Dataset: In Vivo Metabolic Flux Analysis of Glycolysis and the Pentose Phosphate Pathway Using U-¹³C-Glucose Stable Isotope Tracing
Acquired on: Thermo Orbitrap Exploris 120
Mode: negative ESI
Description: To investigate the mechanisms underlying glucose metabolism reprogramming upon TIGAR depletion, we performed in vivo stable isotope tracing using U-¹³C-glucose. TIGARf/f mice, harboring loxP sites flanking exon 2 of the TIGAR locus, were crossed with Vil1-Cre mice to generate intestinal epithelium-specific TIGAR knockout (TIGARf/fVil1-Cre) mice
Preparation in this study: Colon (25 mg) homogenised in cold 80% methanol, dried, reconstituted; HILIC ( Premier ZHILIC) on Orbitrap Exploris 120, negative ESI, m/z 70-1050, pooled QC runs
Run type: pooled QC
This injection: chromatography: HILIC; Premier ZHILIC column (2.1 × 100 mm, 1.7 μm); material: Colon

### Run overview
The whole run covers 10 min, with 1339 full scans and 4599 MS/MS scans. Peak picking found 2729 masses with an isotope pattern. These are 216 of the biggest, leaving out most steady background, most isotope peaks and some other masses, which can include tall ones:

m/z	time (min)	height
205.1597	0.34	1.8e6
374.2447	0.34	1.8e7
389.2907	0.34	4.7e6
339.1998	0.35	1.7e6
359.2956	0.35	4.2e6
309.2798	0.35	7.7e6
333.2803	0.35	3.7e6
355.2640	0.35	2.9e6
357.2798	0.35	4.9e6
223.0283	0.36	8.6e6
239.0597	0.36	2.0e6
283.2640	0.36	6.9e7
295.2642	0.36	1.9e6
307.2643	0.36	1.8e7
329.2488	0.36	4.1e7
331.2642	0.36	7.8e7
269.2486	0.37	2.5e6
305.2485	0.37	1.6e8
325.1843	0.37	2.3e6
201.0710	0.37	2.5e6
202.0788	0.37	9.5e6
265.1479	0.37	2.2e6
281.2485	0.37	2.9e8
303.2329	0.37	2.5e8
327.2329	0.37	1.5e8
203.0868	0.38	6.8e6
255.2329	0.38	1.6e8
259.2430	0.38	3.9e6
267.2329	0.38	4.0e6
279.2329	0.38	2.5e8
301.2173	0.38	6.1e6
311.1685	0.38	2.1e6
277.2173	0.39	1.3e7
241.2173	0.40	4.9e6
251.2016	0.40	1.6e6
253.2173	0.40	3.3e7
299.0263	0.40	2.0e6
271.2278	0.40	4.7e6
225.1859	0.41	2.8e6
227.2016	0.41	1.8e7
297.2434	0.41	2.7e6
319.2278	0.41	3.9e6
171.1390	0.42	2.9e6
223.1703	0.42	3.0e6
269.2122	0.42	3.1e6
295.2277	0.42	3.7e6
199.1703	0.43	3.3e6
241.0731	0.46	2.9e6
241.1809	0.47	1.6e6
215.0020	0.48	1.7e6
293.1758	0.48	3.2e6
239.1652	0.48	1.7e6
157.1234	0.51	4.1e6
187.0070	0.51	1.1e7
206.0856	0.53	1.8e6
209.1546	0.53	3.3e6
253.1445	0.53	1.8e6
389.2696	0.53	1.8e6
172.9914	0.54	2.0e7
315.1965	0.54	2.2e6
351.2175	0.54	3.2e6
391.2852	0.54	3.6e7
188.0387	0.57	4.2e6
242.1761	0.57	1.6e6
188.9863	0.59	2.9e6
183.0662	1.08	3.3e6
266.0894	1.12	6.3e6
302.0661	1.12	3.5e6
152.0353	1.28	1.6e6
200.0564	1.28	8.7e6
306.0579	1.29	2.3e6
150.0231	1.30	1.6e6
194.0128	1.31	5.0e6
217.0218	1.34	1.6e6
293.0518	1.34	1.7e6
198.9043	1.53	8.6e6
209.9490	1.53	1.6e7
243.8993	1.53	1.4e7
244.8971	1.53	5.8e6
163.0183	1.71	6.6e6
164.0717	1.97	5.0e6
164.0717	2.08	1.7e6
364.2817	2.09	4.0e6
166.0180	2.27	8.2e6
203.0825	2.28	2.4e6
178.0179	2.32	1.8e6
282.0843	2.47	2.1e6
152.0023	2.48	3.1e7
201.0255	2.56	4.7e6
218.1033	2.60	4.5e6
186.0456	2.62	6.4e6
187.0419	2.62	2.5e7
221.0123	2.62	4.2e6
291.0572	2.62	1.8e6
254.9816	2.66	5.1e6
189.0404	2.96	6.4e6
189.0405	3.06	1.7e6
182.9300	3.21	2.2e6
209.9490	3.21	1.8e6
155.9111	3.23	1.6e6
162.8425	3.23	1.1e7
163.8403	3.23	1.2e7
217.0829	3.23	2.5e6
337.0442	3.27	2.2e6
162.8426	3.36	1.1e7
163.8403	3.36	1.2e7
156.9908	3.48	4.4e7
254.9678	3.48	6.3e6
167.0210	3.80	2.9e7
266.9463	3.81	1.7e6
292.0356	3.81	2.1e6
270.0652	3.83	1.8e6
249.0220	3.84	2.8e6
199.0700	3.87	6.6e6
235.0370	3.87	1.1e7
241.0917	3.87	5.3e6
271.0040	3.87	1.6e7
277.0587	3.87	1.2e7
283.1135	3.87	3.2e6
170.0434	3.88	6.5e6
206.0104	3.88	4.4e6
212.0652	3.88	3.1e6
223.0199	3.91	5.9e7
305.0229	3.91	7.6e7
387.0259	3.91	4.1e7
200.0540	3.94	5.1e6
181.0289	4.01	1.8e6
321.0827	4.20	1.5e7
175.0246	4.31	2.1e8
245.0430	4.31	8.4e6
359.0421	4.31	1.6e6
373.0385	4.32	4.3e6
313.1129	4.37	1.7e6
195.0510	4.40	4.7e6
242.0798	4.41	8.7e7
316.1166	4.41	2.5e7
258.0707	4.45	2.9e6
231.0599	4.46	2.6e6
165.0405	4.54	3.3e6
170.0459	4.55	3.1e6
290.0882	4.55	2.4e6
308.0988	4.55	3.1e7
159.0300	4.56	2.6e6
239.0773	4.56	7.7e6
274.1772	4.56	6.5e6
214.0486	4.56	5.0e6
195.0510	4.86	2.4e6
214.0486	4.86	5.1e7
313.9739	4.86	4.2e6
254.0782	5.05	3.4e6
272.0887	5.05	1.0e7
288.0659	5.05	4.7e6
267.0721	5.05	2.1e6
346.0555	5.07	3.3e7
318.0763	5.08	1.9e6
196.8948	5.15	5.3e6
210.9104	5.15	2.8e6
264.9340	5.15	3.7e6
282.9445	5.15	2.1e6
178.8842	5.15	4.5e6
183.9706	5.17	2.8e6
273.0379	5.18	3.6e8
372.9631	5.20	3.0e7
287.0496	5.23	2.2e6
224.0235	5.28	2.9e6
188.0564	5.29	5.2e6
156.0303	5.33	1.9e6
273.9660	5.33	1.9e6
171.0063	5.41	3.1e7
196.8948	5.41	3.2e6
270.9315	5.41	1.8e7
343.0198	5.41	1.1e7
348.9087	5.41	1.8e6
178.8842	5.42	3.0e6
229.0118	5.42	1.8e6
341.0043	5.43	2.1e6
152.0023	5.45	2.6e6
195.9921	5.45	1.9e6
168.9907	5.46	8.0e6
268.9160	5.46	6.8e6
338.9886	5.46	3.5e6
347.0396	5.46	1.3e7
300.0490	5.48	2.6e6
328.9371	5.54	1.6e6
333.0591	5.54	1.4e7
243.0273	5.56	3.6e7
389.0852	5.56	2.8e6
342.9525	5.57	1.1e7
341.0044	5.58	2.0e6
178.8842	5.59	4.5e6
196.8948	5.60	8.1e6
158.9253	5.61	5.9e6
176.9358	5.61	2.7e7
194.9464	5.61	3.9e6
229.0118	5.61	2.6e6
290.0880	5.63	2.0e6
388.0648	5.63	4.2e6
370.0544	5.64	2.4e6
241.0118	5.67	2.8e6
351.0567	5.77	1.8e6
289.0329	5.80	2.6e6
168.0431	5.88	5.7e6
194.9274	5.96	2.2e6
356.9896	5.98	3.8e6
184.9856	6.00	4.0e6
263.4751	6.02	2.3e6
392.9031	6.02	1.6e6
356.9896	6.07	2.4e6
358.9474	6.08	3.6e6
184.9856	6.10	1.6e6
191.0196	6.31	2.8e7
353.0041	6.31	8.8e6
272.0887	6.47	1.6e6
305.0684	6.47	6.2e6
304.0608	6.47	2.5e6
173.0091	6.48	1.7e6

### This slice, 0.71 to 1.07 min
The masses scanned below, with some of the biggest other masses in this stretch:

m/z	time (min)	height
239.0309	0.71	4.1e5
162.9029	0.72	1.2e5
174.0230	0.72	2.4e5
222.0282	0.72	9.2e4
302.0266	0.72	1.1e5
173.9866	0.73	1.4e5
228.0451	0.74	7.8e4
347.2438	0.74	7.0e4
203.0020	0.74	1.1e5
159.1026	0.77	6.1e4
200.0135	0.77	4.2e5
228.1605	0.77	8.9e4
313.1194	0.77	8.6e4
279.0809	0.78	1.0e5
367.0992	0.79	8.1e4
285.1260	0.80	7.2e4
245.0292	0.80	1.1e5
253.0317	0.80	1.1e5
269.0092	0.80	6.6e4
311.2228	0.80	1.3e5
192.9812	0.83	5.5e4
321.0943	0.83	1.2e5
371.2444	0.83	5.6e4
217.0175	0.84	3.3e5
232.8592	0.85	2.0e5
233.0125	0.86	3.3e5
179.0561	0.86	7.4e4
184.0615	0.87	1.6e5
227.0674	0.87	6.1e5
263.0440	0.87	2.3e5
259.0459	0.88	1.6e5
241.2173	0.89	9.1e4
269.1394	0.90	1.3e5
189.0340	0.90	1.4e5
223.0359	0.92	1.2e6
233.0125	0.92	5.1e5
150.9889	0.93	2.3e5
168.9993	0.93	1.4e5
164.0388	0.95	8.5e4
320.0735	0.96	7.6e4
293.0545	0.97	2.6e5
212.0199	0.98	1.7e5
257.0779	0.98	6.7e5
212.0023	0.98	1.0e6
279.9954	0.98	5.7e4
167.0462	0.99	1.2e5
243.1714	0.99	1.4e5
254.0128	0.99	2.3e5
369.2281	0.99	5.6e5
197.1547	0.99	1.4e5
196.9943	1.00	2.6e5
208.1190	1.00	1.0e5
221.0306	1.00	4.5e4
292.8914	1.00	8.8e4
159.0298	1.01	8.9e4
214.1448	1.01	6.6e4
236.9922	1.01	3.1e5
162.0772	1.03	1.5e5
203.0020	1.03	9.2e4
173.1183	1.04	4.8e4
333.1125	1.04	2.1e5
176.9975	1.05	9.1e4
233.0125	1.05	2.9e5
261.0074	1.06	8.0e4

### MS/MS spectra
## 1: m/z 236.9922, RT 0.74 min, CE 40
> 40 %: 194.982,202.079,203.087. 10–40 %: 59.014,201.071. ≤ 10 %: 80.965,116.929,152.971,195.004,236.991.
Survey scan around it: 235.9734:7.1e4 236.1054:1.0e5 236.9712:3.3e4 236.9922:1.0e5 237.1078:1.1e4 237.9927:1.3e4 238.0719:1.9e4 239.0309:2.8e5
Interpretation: Neutral losses: C2H2O to 194.982. By mass alone: 59.014 C2H3O2-. No confident formula. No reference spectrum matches.

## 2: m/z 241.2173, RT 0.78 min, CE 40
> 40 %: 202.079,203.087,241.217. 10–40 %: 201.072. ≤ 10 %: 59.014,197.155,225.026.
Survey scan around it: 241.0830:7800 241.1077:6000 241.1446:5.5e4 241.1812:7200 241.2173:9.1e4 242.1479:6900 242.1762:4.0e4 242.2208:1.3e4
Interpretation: The ion is C15H29O2-. Some main peaks are unassigned, so the spectrum may be mixed. The spectrum may be mixed.

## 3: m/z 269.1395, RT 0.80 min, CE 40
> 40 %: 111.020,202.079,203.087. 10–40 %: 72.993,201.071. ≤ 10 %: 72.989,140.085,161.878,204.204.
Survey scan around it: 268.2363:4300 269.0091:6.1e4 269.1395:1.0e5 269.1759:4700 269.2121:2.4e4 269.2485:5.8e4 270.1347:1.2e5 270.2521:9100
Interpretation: By mass alone: 72.993 C2HO3-. No confident formula. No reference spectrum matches. The spectrum may be mixed.

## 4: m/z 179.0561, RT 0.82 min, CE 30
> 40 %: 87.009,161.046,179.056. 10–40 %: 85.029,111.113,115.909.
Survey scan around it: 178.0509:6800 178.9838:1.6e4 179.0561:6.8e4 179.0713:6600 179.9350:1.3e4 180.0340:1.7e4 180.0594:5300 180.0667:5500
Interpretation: Assigned product ions: 161.046 C6H9O5-, 87.009 C3H3O3-. The ion is C6H11O6-. (p = 1.00)

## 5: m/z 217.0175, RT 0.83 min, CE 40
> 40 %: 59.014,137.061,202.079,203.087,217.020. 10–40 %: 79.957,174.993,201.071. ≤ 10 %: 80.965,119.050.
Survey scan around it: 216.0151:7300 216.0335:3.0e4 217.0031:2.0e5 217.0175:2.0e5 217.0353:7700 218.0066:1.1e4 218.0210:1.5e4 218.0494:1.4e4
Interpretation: Neutral losses: SO3 to 137.061. By mass alone: 59.014 C2H3O2-. No confident formula. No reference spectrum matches. The spectrum may be mixed.

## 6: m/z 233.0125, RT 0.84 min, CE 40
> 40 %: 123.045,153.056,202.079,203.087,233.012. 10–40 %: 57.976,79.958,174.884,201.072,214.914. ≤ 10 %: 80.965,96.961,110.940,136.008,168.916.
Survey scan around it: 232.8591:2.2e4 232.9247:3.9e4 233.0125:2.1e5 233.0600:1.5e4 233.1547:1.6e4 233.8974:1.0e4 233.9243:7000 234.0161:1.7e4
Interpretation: Neutral losses: SO3 to 153.056. Peaks explained: 153.056 C8H9O3-, 123.045 C7H7O2-, 80.965 HO3S-. Ion C8H9O6S-, likely [M-H]- of C8H10O6S; structure open.

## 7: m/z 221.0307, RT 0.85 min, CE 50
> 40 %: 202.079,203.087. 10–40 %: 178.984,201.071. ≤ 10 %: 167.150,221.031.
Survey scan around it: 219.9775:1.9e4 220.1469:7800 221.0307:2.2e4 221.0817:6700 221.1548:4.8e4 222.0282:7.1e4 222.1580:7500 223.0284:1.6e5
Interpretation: Ion formula probably C7H9O8-. This ion alone may not settle the call. Some main peaks are unassigned, so the spectrum may be mixed. The spectrum may be mixed.

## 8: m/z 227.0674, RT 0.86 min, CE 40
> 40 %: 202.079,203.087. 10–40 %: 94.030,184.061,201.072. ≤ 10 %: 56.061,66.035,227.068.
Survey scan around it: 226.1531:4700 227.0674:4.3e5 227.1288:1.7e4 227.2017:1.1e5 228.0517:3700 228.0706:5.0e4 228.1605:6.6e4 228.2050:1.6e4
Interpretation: Neutral losses: HNCO to 184.061. Ion formula probably C9H11N2O5-. This spectrum alone may not be enough to confirm it. Some main peaks are unassigned, so the spectrum may be mixed.

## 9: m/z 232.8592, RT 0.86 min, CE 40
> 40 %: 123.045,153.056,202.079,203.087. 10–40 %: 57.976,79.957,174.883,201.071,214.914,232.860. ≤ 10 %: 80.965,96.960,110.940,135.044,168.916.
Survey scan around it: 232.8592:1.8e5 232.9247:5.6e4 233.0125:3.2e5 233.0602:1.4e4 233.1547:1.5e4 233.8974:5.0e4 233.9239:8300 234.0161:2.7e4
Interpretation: No confident formula. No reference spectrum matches. The spectrum may be mixed.

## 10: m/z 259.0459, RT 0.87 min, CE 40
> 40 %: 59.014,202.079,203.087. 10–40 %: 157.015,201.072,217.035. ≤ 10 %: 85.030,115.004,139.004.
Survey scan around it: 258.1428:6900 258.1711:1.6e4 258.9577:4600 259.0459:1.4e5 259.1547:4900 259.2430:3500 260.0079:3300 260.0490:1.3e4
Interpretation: Neutral losses: C2H2O to 217.035. By mass alone: 157.015 C6H5O5-, 85.030 C4H5O2-, 59.014 C2H3O2-. No confident formula. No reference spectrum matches.

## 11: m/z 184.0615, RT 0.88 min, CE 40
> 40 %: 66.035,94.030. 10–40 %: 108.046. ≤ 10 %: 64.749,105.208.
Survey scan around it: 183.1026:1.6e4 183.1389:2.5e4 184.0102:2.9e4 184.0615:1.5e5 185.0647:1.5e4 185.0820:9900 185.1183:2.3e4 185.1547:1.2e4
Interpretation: Comes out with scan 8, whose fragments include this mass, so it may be a piece formed before the scan. Without that clue: Peaks explained: 108.046 C6H6NO-, 94.030 C5H4NO-, 66.035 C4H4N-. Ion C8H10NO4-, likely [M-H]- of C8H11NO4; structure open. (p = 0.94)

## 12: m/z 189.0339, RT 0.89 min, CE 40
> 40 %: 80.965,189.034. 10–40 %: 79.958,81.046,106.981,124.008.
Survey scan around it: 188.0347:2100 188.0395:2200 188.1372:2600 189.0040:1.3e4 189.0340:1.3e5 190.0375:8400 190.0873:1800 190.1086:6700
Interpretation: Assigned ions: 124.008 C2H6NO3S-, 106.981 C2H3O3S-, 81.046 C4H5N2-, 80.965 HO3S-. The ion is C6H9N2O3S-. (p = 1.00)

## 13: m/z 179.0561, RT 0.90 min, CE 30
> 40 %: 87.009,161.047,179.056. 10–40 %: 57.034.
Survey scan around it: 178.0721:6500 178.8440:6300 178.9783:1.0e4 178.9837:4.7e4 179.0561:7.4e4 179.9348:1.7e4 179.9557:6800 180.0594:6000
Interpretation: Assigned ions: 87.009 C3H3O3-, 57.034 C3H5O-. The ion is C6H11O6-. (p = 1.00)

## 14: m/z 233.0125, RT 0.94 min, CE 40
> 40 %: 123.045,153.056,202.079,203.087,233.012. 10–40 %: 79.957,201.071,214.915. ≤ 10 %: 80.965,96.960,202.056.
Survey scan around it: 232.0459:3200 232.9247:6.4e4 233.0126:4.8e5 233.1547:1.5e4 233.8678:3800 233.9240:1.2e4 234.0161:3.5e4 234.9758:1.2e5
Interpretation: Assigned ions: 153.056 C8H9O3-, 123.045 C7H7O2-, 80.965 HO3S-. Ion C8H9O6S-, likely [M-H]- of C8H10O6S; structure open. (p = 0.99).
Candidates for C8H10O6S [M-H]-, with the chance of each: Hydroxy Tyrosol 4-Sulfate, O=S(=O)(O)Oc1ccc(CCO)cc1O (8%); Hydroxytyrosol 3'-sulfate, O=S(=O)(O)Oc1cc(CCO)ccc1O (7%); something else (85%)

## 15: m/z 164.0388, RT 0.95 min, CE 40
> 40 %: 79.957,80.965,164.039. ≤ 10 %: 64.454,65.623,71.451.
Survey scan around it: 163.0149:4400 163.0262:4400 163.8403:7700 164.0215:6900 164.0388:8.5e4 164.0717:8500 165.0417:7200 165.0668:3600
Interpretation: Ion C5H10NO3S-, likely [M-H]- of C5H11NO3S; structure open. (p = 0.98).
Candidates for C5H11NO3S [M-H]-, with the chance of each: Methionine sulfoxide, C[S+]([O-])CCC(N)C(=O)O (13%); Piperidine-4-sulfonic acid, O=S(=O)(O)C1CCNCC1 (4%); something else (83%)

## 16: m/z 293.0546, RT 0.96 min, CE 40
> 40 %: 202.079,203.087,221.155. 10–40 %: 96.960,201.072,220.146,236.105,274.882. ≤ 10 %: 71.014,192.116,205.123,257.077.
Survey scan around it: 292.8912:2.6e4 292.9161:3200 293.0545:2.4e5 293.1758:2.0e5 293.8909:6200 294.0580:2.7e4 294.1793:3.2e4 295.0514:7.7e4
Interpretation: Ion formula probably C10H14ClN2O6-. This spectrum alone may not be enough to confirm it. Some main peaks are unassigned, so the spectrum may be mixed. The spectrum may be mixed.

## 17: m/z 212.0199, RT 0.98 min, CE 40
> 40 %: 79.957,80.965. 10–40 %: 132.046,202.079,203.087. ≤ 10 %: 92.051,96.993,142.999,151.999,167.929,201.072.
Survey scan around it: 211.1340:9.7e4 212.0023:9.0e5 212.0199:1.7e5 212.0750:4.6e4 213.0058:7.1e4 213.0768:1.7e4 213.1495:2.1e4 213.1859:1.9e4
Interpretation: By mass alone: 142.999 C5H3O5-. No confident formula. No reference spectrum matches. The spectrum may be mixed.

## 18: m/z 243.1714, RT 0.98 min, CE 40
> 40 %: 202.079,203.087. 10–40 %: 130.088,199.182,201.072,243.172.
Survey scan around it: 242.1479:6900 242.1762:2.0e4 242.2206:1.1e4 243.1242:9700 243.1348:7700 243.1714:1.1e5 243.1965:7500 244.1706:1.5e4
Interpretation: Neutral losses: CO2 to 199.182. By mass alone: 130.088 C6H12NO2-. No confident formula. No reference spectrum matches.

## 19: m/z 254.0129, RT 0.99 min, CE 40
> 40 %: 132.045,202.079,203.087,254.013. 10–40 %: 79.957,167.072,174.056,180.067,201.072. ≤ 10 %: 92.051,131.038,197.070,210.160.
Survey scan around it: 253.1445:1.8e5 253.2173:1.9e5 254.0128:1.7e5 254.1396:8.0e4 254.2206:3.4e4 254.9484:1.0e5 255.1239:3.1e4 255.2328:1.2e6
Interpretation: Neutral losses: SO3 to 174.056. Fragments: 174.056 C10H8NO2-, 132.045 C8H6NO-. Ion formula probably C10H8NO5S-. Some main peaks are unassigned, so the spectrum may be mixed.

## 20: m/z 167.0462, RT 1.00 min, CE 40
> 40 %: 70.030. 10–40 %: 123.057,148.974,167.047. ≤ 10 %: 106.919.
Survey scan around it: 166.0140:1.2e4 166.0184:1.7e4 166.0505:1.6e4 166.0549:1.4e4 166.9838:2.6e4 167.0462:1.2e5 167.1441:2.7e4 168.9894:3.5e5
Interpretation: Peaks explained: 123.057 C6H7N2O-, 70.030 C3H4NO-. The ion is C7H7N2O3-. (p = 0.97).
Candidates for C7H8N2O3 [M-H]-, with the chance of each: 4-(2-cyanoethylamino)-4-oxobut-2-enoic acid, N#CCCNC(=O)C=CC(=O)O (11%); N-(prop-2-enoylcarbamoyl)prop-2-enamide, C=CC(=O)NC(=O)NC(=O)C=C (10%); something else (79%)

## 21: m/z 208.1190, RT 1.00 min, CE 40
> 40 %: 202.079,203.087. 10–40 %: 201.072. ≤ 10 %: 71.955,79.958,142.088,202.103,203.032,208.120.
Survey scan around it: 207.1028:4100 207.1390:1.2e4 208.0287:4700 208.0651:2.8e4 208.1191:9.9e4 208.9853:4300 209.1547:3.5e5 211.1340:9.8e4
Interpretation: Ion formula probably C8H18NO5-. Some main peaks are unassigned, so the spectrum may be mixed.

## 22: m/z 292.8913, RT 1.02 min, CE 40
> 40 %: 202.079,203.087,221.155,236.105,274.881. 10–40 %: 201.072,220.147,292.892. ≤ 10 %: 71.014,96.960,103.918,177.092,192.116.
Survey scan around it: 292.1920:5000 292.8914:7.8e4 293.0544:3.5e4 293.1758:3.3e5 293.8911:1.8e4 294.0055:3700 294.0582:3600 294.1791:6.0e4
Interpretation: Neutral losses: H2O to 274.881. By mass alone: 71.014 C3H3O2-. No confident formula. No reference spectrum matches. The spectrum may be mixed.

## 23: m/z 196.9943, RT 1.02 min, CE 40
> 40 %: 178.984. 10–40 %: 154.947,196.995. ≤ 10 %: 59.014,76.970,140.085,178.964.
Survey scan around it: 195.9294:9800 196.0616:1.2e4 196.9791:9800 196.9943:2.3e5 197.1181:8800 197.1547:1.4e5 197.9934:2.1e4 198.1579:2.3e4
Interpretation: Reads as inorganic or metal-containing ion. This scan alone may not settle the call. (p = 0.78)

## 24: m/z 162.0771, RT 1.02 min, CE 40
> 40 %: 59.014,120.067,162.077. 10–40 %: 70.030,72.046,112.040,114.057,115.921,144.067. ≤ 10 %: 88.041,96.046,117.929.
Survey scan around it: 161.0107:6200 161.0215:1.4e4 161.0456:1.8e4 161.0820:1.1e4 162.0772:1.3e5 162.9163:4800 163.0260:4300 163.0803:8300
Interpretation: Peaks explained: 120.067 C4H10NO3-, 59.014 C2H3O2-. Ion C6H12NO4-, likely [M-H]- of C6H13NO4; structure open. (p = 0.95)

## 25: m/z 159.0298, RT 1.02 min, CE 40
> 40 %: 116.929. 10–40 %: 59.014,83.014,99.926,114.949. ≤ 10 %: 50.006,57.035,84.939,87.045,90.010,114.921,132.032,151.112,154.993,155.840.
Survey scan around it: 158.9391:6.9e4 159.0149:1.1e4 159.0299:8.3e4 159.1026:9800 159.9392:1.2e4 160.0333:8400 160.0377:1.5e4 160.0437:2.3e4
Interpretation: Fragments: 83.014 C4H3O2-, 59.014 C2H3O2-. The ion is C6H7O5-. Some main peaks are unassigned, so the spectrum may be mixed. The spectrum may be mixed.

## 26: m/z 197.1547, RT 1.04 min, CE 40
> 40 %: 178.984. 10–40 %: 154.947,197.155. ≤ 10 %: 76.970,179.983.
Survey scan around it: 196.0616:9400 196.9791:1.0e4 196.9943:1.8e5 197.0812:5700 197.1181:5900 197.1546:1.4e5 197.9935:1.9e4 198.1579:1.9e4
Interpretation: Ion formula probably C12H21O2-. Some main peaks are unassigned, so the spectrum may be mixed. The spectrum may be mixed.

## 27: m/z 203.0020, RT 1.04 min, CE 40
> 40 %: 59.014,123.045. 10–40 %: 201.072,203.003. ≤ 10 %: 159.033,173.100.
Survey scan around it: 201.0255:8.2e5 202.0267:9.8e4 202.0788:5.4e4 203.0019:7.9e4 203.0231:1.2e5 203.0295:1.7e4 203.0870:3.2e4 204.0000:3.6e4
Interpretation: Assigned ions: 123.045 C7H7O2-, 59.014 C2H3O2-. The ion is C7H7O5S-. (p = 0.95)

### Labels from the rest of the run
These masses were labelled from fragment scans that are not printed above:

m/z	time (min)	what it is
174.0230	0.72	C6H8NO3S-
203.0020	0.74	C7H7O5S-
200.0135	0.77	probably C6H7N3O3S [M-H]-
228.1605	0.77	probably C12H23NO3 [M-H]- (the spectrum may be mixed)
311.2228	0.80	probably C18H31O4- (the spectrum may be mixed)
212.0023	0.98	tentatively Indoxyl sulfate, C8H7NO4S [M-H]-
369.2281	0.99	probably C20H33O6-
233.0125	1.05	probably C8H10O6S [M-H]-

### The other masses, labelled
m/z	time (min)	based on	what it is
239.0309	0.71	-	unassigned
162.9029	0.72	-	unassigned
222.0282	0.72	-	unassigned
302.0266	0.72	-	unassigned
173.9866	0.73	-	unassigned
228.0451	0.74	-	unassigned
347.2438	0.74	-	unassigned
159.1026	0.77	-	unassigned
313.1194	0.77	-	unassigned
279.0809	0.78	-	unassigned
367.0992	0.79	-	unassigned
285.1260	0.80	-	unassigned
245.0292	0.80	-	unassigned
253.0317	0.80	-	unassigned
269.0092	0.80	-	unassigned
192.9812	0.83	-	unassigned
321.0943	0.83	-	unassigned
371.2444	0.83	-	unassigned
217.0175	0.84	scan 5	unassigned
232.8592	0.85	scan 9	unassigned
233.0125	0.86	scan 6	probably C8H10O6S [M-H]-
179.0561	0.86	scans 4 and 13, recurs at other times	C6H11O6- (perhaps background, or a peak's tail)
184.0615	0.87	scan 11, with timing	C8H10NO4-, probably an in-source fragment of the molecule that gives 227.0674 (tentatively C9H11N2O5-)
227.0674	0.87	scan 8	tentatively C9H11N2O5- (the spectrum may be mixed)
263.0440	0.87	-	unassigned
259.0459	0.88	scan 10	unassigned
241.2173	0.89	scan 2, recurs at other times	probably C15H29O2- (the spectrum may be mixed) (perhaps background, or a peak's tail)
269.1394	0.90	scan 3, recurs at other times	unassigned (perhaps background, or a peak's tail)
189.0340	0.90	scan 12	C6H9N2O3S-
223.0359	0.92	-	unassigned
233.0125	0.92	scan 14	probably C8H10O6S [M-H]-
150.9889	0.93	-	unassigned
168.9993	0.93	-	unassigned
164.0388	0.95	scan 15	probably C5H11NO3S [M-H]-
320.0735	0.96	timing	probably [M+NO3]- of the molecule that gives 293.0545 (tentatively C10H14N2O6)
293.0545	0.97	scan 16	tentatively C10H14ClN2O6- (the spectrum may be mixed), which with 257.0779 and 320.0735 fits [M+Cl]- of C10H14N2O6
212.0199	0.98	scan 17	unassigned
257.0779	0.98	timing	probably [M-H]- of the molecule that gives 293.0545 (tentatively C10H14N2O6)
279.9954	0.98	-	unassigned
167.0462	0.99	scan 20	C7H7N2O3-
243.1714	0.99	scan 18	unassigned
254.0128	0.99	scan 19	tentatively C10H8NO5S- (the spectrum may be mixed)
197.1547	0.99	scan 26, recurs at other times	tentatively C12H21O2- (the spectrum may be mixed) (perhaps background, or a peak's tail)
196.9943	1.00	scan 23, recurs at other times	probably an inorganic or metal-containing ion (perhaps background, or a peak's tail)
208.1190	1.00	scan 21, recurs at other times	tentatively C8H18NO5- (the spectrum may be mixed) (perhaps background, or a peak's tail)
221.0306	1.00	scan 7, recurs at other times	tentatively C7H9O8- (the spectrum may be mixed) (perhaps background, or a peak's tail)
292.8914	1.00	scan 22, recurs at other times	unassigned (perhaps background, or a peak's tail)
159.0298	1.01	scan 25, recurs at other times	probably C6H7O5- (the spectrum may be mixed) (perhaps background, or a peak's tail)
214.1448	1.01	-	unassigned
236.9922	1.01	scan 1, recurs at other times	unassigned (perhaps background, or a peak's tail)
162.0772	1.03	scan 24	probably C6H13NO4 [M-H]-
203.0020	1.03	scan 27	C7H7O5S-
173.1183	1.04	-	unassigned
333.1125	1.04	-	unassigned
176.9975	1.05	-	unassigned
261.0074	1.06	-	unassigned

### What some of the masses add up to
- At 0.97 min, 3 masses probably come from one molecule, C10H14N2O6: 293.0545 [M+Cl]-, 257.0779 [M-H]- and 320.0735 [M+NO3]-.